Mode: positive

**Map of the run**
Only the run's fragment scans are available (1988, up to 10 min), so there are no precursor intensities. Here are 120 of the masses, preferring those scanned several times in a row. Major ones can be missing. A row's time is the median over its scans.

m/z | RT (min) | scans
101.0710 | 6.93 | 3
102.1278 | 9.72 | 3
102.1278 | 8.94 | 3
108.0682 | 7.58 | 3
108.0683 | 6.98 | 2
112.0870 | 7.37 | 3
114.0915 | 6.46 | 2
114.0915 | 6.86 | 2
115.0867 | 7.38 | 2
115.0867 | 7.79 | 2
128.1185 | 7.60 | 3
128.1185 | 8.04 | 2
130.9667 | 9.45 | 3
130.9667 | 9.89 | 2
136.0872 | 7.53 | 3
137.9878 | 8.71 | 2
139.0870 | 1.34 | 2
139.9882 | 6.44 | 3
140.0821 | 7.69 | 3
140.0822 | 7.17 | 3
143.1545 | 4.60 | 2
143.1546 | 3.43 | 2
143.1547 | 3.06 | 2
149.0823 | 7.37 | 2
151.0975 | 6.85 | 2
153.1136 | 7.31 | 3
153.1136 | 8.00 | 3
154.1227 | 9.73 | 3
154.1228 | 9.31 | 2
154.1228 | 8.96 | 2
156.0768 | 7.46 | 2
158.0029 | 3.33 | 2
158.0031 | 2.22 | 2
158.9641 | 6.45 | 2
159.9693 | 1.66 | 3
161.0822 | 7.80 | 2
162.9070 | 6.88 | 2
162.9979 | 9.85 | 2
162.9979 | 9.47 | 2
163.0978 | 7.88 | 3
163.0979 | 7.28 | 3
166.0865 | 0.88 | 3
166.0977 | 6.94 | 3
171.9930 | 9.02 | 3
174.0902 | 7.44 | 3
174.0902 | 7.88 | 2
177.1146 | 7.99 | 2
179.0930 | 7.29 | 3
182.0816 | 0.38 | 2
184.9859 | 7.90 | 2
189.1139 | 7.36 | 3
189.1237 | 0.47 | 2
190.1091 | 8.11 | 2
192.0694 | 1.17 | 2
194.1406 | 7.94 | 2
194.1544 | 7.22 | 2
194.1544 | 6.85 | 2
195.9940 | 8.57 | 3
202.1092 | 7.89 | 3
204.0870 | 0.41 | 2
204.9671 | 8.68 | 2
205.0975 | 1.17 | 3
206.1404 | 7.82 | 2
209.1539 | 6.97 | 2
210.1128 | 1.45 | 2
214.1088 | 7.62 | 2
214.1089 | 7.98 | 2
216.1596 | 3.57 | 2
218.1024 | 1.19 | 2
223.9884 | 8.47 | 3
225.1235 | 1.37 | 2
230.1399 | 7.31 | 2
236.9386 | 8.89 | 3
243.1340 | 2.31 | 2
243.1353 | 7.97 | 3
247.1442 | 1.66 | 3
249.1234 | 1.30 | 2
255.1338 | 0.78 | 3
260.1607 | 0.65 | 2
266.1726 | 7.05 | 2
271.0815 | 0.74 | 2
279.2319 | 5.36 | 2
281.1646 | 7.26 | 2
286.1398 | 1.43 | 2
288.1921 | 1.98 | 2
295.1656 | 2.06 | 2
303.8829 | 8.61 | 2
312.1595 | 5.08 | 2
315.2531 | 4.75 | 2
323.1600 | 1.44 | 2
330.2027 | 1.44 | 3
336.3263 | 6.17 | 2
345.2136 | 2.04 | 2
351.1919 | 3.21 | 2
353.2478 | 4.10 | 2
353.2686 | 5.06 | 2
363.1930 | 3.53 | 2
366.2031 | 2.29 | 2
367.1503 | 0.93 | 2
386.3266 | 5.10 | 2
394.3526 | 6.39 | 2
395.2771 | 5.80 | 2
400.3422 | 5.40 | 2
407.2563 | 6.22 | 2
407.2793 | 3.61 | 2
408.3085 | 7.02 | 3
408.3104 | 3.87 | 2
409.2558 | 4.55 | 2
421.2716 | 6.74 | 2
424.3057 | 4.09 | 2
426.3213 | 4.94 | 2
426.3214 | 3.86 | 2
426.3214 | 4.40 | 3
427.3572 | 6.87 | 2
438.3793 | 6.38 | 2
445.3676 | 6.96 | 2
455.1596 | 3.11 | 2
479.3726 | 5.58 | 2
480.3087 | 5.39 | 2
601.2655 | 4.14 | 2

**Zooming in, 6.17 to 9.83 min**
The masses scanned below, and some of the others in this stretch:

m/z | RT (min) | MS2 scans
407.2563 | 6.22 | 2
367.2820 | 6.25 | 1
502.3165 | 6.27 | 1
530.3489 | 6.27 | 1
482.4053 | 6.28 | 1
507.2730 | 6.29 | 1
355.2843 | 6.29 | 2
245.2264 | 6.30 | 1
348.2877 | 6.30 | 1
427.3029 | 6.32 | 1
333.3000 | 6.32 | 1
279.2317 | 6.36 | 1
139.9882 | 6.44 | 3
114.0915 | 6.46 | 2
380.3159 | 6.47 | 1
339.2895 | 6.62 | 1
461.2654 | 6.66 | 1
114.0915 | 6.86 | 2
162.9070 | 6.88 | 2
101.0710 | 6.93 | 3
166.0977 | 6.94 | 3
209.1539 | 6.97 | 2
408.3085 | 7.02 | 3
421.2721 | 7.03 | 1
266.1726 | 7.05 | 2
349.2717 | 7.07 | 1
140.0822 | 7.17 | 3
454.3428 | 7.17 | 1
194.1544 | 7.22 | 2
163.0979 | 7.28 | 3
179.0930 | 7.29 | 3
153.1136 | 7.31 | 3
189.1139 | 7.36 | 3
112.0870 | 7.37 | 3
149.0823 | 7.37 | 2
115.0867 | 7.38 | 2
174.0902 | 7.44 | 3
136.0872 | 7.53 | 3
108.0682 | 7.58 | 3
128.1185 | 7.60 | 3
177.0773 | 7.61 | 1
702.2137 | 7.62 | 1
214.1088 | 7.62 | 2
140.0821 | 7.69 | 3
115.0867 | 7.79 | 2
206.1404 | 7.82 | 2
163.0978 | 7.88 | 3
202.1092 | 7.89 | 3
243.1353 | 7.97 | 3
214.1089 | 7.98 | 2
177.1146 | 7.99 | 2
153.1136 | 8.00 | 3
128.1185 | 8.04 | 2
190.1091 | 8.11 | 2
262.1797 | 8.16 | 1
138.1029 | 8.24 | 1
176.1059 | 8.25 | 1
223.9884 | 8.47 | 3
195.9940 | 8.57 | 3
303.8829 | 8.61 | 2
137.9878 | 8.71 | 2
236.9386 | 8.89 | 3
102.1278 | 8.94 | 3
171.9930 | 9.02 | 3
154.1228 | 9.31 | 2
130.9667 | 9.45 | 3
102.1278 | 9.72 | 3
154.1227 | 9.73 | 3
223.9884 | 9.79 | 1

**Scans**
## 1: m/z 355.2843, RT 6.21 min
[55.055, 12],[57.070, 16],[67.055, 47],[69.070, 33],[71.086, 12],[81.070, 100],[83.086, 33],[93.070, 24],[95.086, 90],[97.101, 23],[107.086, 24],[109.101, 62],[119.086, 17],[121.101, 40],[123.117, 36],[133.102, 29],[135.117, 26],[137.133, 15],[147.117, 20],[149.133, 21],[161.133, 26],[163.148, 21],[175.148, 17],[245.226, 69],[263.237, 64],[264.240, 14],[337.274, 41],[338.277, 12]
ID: C21H39O4+; most likely C21H38O4 as [M+H]+. No structure assigned. (p = 0.97).
Peak formulas, by exact mass:
  55.055 C4H7+
  57.070 C4H9+
  67.055 C5H7+
  69.070 C5H9+
  71.086 C5H11+
  81.070 C6H9+
  83.086 C6H11+
  93.070 C7H9+
  95.086 C7H11+
  97.101 C7H13+
  107.086 C8H11+
  109.101 C8H13+
  119.086 C9H11+
  121.101 C9H13+
  123.117 C9H15+
  133.102 C10H13+
  135.117 C10H15+
  137.133 C10H17+
  147.117 C11H15+
  149.133 C11H17+
  161.133 C12H17+
  163.148 C12H19+
  175.148 C13H19+
  245.226 C18H29+
  263.237 C18H31O+ loss of C3H8O3
  337.274 C21H37O3+ loss of H2O

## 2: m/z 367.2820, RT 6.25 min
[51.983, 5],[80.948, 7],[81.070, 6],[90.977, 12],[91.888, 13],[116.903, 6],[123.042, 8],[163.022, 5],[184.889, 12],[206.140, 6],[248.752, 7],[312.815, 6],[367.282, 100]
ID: Best ion formula, uncertain: C20H40NaO4+. Another ion of the same compound would help confirm this.

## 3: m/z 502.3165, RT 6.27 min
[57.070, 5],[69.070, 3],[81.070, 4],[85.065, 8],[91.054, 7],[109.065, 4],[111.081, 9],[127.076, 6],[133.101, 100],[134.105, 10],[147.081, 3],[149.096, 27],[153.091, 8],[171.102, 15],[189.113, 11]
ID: [M+NH4]+ of C29H40O6; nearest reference CCCc1ccc(C2OC(C(O)CO)C3OC(c4ccc(CCC)cc4)OC(CCC)C3O2)cc1, or a close isomer.
Peak formulas, by exact mass:
  85.065 C5H9O+
  91.054 C7H7+
  109.065 C7H9O+
  133.101 C10H13+
  147.081 C10H11O+
  149.096 C10H13O+
  153.091 C9H13O2+
  171.102 C9H15O3+
  189.113 C9H17O4+

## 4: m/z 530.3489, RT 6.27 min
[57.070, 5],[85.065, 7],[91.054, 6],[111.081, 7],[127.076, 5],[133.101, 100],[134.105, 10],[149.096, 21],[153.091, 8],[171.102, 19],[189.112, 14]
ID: C31H48NO6+; most likely C31H44O6 as [M+NH4]+. No structure assigned. (p = 0.89).
Peak formulas, by exact mass:
  57.070 C4H9+
  85.065 C5H9O+
  91.054 C7H7+
  111.081 C7H11O+
  127.076 C7H11O2+
  133.101 C10H13+
  149.096 C10H13O+
  153.091 C9H13O2+
  171.102 C9H15O3+
  189.112 C9H17O4+

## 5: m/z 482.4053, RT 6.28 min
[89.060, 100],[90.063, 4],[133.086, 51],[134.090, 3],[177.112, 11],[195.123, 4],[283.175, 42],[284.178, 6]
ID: C25H56NO7+; most likely C25H52O7 as [M+NH4]+. No structure assigned. (p = 0.88).
Candidates for C25H52O7 [M+NH4]+, with the chance of each:
  CCCCCCCCCCCCCOCCOCCOCCOCCOCCOCCO (27%)
  CCCCCCCCCCCC(C)OCCOCCOCCOCCOCCOCCO (in silico) (8%)
  not listed (65%)
Peak formulas, by exact mass:
  283.175 C12H27O7+

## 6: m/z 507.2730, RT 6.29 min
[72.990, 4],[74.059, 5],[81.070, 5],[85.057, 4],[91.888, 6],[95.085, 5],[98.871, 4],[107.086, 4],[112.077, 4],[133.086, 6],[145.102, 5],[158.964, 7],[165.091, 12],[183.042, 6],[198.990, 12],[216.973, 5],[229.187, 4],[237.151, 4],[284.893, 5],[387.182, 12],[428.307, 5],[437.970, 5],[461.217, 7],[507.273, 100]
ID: Comes out with scan 3, and together they fit one molecule, C29H40O6, as [M+NH4]+ there and [M+Na]+ here. The ion is then C29H40NaO6+.

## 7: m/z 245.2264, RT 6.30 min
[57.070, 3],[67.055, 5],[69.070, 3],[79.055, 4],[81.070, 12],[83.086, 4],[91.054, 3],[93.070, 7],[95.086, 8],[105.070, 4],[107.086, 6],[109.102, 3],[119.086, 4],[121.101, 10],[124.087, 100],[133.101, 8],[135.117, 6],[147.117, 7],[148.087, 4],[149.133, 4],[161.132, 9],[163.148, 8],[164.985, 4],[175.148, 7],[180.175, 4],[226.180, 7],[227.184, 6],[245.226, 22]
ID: Ion formula C18H29+; adduct and structure open. Some main peaks are unassigned, so the spectrum may be mixed.

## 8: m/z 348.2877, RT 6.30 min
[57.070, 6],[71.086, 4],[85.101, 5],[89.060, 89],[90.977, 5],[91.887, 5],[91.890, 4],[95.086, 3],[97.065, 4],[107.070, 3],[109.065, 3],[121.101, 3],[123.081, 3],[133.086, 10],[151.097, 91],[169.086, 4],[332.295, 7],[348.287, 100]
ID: A weak lead: NAE 18:1, C20H39NO2, [M+Na]+. Another ion of the same compound would help confirm this. (p = 0.66).
Peak formulas, by exact mass:
  57.070 C4H9+
  71.086 C5H11+
  85.101 C6H13+
  348.287 precursor

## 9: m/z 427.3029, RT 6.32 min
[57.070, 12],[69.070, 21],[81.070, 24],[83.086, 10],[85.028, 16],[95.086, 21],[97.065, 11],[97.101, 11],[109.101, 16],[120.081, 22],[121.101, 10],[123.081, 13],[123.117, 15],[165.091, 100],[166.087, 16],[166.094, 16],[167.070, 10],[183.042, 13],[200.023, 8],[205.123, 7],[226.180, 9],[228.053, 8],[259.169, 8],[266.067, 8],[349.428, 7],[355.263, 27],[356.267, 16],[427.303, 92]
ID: Small ions: 166.087 C9H12NO2+, 123.117 C9H15+, 123.081 C8H11O+, 121.101 C9H13+, 120.081 C8H10N+, 109.101 C8H13+, 97.101 C7H13+, 97.065 C6H9O+, 95.086 C7H11+, 85.028 C4H5O2+, 83.086 C6H11+, 81.070 C6H9+, 69.070 C5H9+, 57.070 C4H9+. Commonly read as 120.081 (phenylalanine immonium), though other structures fit.

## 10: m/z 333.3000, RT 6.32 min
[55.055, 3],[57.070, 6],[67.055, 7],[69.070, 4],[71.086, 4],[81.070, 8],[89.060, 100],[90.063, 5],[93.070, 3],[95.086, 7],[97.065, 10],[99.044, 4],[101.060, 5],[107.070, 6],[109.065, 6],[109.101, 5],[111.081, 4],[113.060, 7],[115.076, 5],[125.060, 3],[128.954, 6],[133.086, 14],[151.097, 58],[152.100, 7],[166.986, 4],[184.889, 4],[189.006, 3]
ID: [M+H]+ of C19H40O4; a weak lead is 2-[2-(2-tridecoxyethoxy)ethoxy]ethanol, CCCCCCCCCCCCCOCCOCCOCCO or something close to it. (p = 0.66).
Peak formulas, by exact mass:
  57.070 C4H9+
  67.055 C5H7+
  71.086 C5H11+
  81.070 C6H9+
  95.086 C7H11+
  97.065 C6H9O+
  101.060 C5H9O2+
  107.070 C4H11O3+
  109.065 C7H9O+
  109.101 C8H13+
  113.060 C6H9O2+
  115.076 C6H11O2+
  151.097 C6H15O4+

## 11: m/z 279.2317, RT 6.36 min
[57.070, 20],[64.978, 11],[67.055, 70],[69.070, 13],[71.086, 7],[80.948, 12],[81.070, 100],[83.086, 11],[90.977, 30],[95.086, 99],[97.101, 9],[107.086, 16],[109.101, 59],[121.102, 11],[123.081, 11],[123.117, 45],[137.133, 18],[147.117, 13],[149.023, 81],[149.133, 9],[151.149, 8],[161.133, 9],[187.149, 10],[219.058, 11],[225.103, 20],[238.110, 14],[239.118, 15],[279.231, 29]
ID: A weak lead: FA 18:2;O, C18H32O3, [M+H-H2O]+. (p = 0.53).
Peak formulas, by exact mass:
  57.070 C4H9+
  67.055 C5H7+
  69.070 C5H9+
  71.086 C5H11+
  81.070 C6H9+
  83.086 C6H11+
  95.086 C7H11+
  97.101 C7H13+
  107.086 C8H11+
  109.101 C8H13+
  121.102 C9H13+
  123.081 C8H11O+
  123.117 C9H15+
  137.133 C10H17+
  147.117 C11H15+
  149.133 C11H17+
  151.149 C11H19+
  161.133 C12H17+
  279.231 precursor

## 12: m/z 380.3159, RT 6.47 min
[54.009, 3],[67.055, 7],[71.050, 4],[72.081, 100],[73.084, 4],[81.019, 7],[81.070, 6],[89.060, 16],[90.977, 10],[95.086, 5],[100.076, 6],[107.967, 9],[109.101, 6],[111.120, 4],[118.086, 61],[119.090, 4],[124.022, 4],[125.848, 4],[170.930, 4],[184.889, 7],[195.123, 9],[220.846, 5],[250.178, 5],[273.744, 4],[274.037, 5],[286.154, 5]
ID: A weak lead: FA 18:2 amide of norvaline, C23H41NO3, [M+H]+. (p = 0.59).
Peak formulas, by exact mass:
  67.055 C5H7+
  71.050 C4H7O+
  72.081 C4H10N+
  81.070 C6H9+
  95.086 C7H11+
  100.076 C5H10NO+
  109.101 C8H13+
  118.086 C5H12NO2+

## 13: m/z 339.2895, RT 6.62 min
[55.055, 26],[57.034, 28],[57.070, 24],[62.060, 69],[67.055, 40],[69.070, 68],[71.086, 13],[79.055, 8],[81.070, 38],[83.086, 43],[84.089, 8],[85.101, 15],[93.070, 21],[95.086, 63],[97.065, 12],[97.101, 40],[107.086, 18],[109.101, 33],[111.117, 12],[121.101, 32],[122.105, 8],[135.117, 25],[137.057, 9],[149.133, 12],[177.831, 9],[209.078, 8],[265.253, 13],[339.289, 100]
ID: Ion formula C21H39O3+; adduct and structure open. (p = 1.00). Likely class: Glycerolipids.
Peak formulas, by exact mass:
  55.055 C4H7+
  57.034 C3H5O+
  57.070 C4H9+
  67.055 C5H7+
  69.070 C5H9+
  71.086 C5H11+
  79.055 C6H7+
  81.070 C6H9+
  83.086 C6H11+
  85.101 C6H13+
  93.070 C7H9+
  95.086 C7H11+
  97.065 C6H9O+
  97.101 C7H13+
  107.086 C8H11+
  109.101 C8H13+
  111.117 C8H15+
  121.101 C9H13+
  135.117 C10H15+
  149.133 C11H17+
  265.253 C18H33O+ loss of C3H6O2
  339.289 precursor

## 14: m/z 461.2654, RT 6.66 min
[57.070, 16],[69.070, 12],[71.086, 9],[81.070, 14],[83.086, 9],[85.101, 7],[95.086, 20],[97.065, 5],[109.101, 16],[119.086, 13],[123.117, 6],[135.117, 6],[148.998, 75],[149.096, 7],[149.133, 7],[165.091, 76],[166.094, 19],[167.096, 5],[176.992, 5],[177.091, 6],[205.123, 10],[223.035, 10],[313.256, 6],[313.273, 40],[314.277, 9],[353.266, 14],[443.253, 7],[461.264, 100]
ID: [M+Na]+ of C21H43O7P; a weak lead is CCCCCCCCCCCCCCCC(=O)OCC(O)COP(=O)(O)OCC or something close to it. (p = 0.51). Likely class: Glycerophospholipids.
Candidates for C21H43O7P [M+Na]+, with the chance of each:
  CCCCCCCCCCCCCCCC(=O)OCC(O)COP(=O)(O)OCC (38%)
  CCCCCCCCCCCCCCCC(=O)OCC(O)COP(=O)(OC)OC (23%)
  not listed (39%)
Peak formulas, by exact mass:
  57.070 C4H9+
  69.070 C5H9+
  71.086 C5H11+
  81.070 C6H9+
  83.086 C6H11+
  85.101 C6H13+
  95.086 C7H11+
  97.065 C6H9O+
  109.101 C8H13+
  119.086 C9H11+
  123.117 C9H15+
  135.117 C10H15+
  148.998 C2H7NaO4P+
  149.096 C10H13O+
  149.133 C11H17+
  165.091 C10H13O2+
  176.992 C3H7NaO5P+
  177.091 C11H13O2+
  205.123 C13H17O2+
  223.035 C5H13NaO6P+
  313.273 C19H37O3+
  353.266 C19H38NaO4+
  443.253 C21H41NaO6P+ loss of H2O
  461.264 precursor

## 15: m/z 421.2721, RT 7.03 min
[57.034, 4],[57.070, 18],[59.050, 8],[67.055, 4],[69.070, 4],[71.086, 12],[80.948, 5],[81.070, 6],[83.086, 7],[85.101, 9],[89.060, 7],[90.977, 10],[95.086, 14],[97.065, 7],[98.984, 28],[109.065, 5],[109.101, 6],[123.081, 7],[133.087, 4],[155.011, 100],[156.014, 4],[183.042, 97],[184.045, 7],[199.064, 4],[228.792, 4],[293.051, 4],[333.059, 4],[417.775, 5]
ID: Best ion formula, uncertain: C21H42O6P+. (p = 0.58).
Peak formulas, by exact mass:
  57.034 C3H5O+
  57.070 C4H9+
  59.050 C3H7O+
  67.055 C5H7+
  71.086 C5H11+
  81.070 C6H9+
  83.086 C6H11+
  85.101 C6H13+
  95.086 C7H11+
  97.065 C6H9O+
  98.984 H4O4P+
  109.065 C7H9O+
  109.101 C8H13+
  123.081 C8H11O+
  155.011 C3H8O5P+
  183.042 C5H12O5P+

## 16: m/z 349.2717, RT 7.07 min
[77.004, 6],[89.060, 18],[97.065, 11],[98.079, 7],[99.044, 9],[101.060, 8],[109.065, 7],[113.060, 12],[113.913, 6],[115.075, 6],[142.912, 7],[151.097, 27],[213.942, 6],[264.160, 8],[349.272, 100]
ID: C20H38NaO3+; most likely C20H38O3 as [M+Na]+. No structure assigned. Another ion of the same compound would help confirm this. (p = 0.90).
Peak formulas, by exact mass:
  97.065 C6H9O+
  99.044 C5H7O2+
  101.060 C5H9O2+
  109.065 C7H9O+
  113.060 C6H9O2+
  115.075 C6H11O2+
  349.272 precursor

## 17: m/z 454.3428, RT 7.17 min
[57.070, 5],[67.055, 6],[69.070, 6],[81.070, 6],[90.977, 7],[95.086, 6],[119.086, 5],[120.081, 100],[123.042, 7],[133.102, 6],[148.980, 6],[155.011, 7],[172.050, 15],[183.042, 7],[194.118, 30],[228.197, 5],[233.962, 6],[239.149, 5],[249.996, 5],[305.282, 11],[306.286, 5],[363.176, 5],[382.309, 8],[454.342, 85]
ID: Best ion formula, uncertain: C28H44N3O2+. (p = 0.76).
Peak formulas, by exact mass:
  57.070 C4H9+
  67.055 C5H7+
  69.070 C5H9+
  81.070 C6H9+
  95.086 C7H11+
  119.086 C9H11+
  120.081 C8H10N+
  133.102 C10H13+
  194.118 C11H16NO2+
  228.197 C13H26NO2+
  305.282 C19H35N3+•
  454.342 precursor

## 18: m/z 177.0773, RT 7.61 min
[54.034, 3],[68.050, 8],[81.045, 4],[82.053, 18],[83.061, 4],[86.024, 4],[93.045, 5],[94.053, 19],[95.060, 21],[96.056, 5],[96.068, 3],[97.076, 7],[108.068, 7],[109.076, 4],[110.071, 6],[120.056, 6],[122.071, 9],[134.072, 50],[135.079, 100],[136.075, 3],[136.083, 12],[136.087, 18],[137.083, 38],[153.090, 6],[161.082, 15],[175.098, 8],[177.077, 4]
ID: Best ion formula, uncertain: C8H9N4O+. (p = 0.85).
Peak formulas, by exact mass:
  68.050 C4H6N+
  93.045 C5H5N2+ loss of C3H4N2O
  94.053 C5H6N2+•
  95.060 C5H7N2+ loss of C3H2N2O
  110.071 C5H8N3+ loss of C3HNO
  120.056 C6H6N3+ loss of C2H3NO
  122.071 C6H8N3+ loss of C2HNO
  134.072 C7H8N3+ loss of HNCO
  135.079 C7H9N3+•
  177.077 precursor

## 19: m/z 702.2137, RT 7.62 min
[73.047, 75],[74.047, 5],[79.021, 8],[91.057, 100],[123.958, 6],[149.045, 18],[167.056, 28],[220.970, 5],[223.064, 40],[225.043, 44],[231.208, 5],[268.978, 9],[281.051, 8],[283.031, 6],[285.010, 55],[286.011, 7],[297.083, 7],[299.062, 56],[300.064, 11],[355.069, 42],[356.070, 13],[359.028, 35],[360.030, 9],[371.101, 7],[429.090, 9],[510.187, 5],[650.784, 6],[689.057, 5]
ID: Likely siloxane background ion. (p = 0.95)

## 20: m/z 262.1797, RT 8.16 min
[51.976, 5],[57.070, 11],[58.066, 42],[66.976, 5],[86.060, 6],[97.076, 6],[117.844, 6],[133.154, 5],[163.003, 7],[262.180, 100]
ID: Best ion formula, uncertain: C16H24NO2+. (p = 0.66).
Candidates for C16H25NO3 [M+H-H2O]+, with the chance of each:
  Axomadol, COc1cccc(C2(O)CC(O)CCC2CN(C)C)c1 (22%)
  not listed (78%)
Peak formulas, by exact mass:
  57.070 C4H9+
  58.066 C3H8N+
  86.060 C4H8NO+
  262.180 precursor

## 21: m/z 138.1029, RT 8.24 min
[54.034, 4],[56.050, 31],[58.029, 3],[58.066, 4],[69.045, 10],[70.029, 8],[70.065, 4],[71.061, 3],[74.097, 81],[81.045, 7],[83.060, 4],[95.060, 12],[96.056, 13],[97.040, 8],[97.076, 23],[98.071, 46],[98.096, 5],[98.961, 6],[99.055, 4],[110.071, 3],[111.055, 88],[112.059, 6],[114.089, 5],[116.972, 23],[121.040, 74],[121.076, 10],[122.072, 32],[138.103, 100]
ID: Ion formula C7H12N3+; adduct and structure open. A better scan would help confirm this.

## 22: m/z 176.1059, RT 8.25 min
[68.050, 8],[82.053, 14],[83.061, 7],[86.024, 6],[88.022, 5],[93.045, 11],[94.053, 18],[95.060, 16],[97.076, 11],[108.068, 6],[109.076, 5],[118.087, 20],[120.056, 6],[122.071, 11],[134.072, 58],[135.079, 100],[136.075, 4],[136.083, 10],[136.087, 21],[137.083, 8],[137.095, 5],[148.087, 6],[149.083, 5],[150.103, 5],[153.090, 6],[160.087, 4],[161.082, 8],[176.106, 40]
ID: Small ions: 161.082 C8H9N4+, 148.087 C8H10N3+, 137.083 C6H9N4+, 136.087 C7H10N3+, 134.072 C7H8N3+, 122.071 C6H8N3+, 120.056 C6H6N3+, 109.076 C6H9N2+, 68.050 C4H6N+.

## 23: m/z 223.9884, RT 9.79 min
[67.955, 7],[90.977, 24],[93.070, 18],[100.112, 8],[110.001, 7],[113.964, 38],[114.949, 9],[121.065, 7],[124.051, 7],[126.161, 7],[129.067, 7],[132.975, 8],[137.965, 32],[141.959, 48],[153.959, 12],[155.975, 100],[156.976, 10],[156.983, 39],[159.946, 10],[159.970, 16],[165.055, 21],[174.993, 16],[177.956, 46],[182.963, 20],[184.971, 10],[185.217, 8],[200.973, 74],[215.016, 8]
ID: Likely inorganic or metal-containing ion. (p = 0.80)

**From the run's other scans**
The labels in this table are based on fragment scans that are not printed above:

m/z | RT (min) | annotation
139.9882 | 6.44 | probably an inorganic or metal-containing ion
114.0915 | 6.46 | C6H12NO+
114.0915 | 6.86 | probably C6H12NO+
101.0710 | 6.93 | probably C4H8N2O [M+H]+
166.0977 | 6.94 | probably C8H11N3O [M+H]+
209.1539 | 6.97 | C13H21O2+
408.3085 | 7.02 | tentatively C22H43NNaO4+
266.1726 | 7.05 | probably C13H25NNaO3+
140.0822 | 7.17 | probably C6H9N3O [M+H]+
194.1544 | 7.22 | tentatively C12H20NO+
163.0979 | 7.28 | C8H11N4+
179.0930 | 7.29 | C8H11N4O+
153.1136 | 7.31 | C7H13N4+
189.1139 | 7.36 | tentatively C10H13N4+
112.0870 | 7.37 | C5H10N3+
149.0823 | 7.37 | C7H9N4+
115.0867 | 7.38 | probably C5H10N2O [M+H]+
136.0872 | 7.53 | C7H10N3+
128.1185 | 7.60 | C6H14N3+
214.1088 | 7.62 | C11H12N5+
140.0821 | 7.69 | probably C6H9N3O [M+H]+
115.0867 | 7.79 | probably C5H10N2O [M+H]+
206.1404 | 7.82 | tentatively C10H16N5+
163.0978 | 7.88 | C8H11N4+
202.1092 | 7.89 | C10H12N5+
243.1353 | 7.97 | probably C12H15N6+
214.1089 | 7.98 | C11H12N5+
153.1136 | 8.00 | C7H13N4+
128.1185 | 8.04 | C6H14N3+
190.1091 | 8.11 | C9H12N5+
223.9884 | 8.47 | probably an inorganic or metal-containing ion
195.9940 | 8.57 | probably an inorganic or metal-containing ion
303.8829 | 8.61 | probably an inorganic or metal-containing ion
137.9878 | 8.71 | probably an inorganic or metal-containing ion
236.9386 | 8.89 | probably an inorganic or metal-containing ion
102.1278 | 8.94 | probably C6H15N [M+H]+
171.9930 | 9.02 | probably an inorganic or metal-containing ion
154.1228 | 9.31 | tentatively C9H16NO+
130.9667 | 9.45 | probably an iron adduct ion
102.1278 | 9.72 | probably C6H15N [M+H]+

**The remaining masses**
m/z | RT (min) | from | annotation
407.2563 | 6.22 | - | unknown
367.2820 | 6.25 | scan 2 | tentatively C20H40NaO4+
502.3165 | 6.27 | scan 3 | tentatively CCCc1ccc(C2OC(C(O)CO)C3OC(c4ccc(CCC)cc4)OC(CCC)C3O2)cc1 or an isomer, C29H40O6 [M+NH4]+
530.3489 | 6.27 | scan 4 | probably C31H44O6 [M+NH4]+
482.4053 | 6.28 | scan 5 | probably C25H52O7 [M+NH4]+, in a PEG-type series, so probably a contaminant
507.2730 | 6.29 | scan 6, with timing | probably [M+Na]+ of the molecule that gives 502.3165 (C29H40O6)
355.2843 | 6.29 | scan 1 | probably C21H38O4 [M+H]+
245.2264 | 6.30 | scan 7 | probably C18H29+ (the spectrum may be mixed)
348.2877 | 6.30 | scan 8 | tentatively NAE 18:1, C20H39NO2 [M+Na]+
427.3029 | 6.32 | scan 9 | unknown
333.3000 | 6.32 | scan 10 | tentatively 2-[2-(2-tridecoxyethoxy)ethoxy]ethanol or an isomer, C19H40O4 [M+H]+, usually a lab contaminant
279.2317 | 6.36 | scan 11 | tentatively FA 18:2;O, C18H32O3 [M+H-H2O]+
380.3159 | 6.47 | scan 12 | tentatively FA 18:2 amide of norvaline, C23H41NO3 [M+H]+
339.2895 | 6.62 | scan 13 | C21H39O3+
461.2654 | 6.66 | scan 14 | tentatively CCCCCCCCCCCCCCCC(=O)OCC(O)COP(=O)(O)OCC or an isomer, C21H43O7P [M+Na]+
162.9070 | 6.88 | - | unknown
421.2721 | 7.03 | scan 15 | tentatively C21H42O6P+
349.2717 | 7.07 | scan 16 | probably C20H38O3 [M+Na]+
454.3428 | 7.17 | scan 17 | tentatively C28H44N3O2+
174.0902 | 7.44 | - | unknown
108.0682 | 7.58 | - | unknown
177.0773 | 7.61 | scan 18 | tentatively C8H9N4O+
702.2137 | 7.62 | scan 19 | probably a siloxane background ion
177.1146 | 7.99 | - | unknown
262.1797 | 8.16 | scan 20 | tentatively C16H24NO2+
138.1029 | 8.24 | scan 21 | probably C7H12N3+
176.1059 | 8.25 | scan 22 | unknown
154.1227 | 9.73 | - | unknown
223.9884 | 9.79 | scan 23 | probably an inorganic or metal-containing ion

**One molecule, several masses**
- At 6.27 min, 2 masses probably come from one molecule, tentatively CCCc1ccc(C2OC(C(O)CO)C3OC(c4ccc(CCC)cc4)OC(CCC)C3O2)cc1 or an isomer (C29H40O6): 502.3165 [M+NH4]+ and 507.2730 [M+Na]+.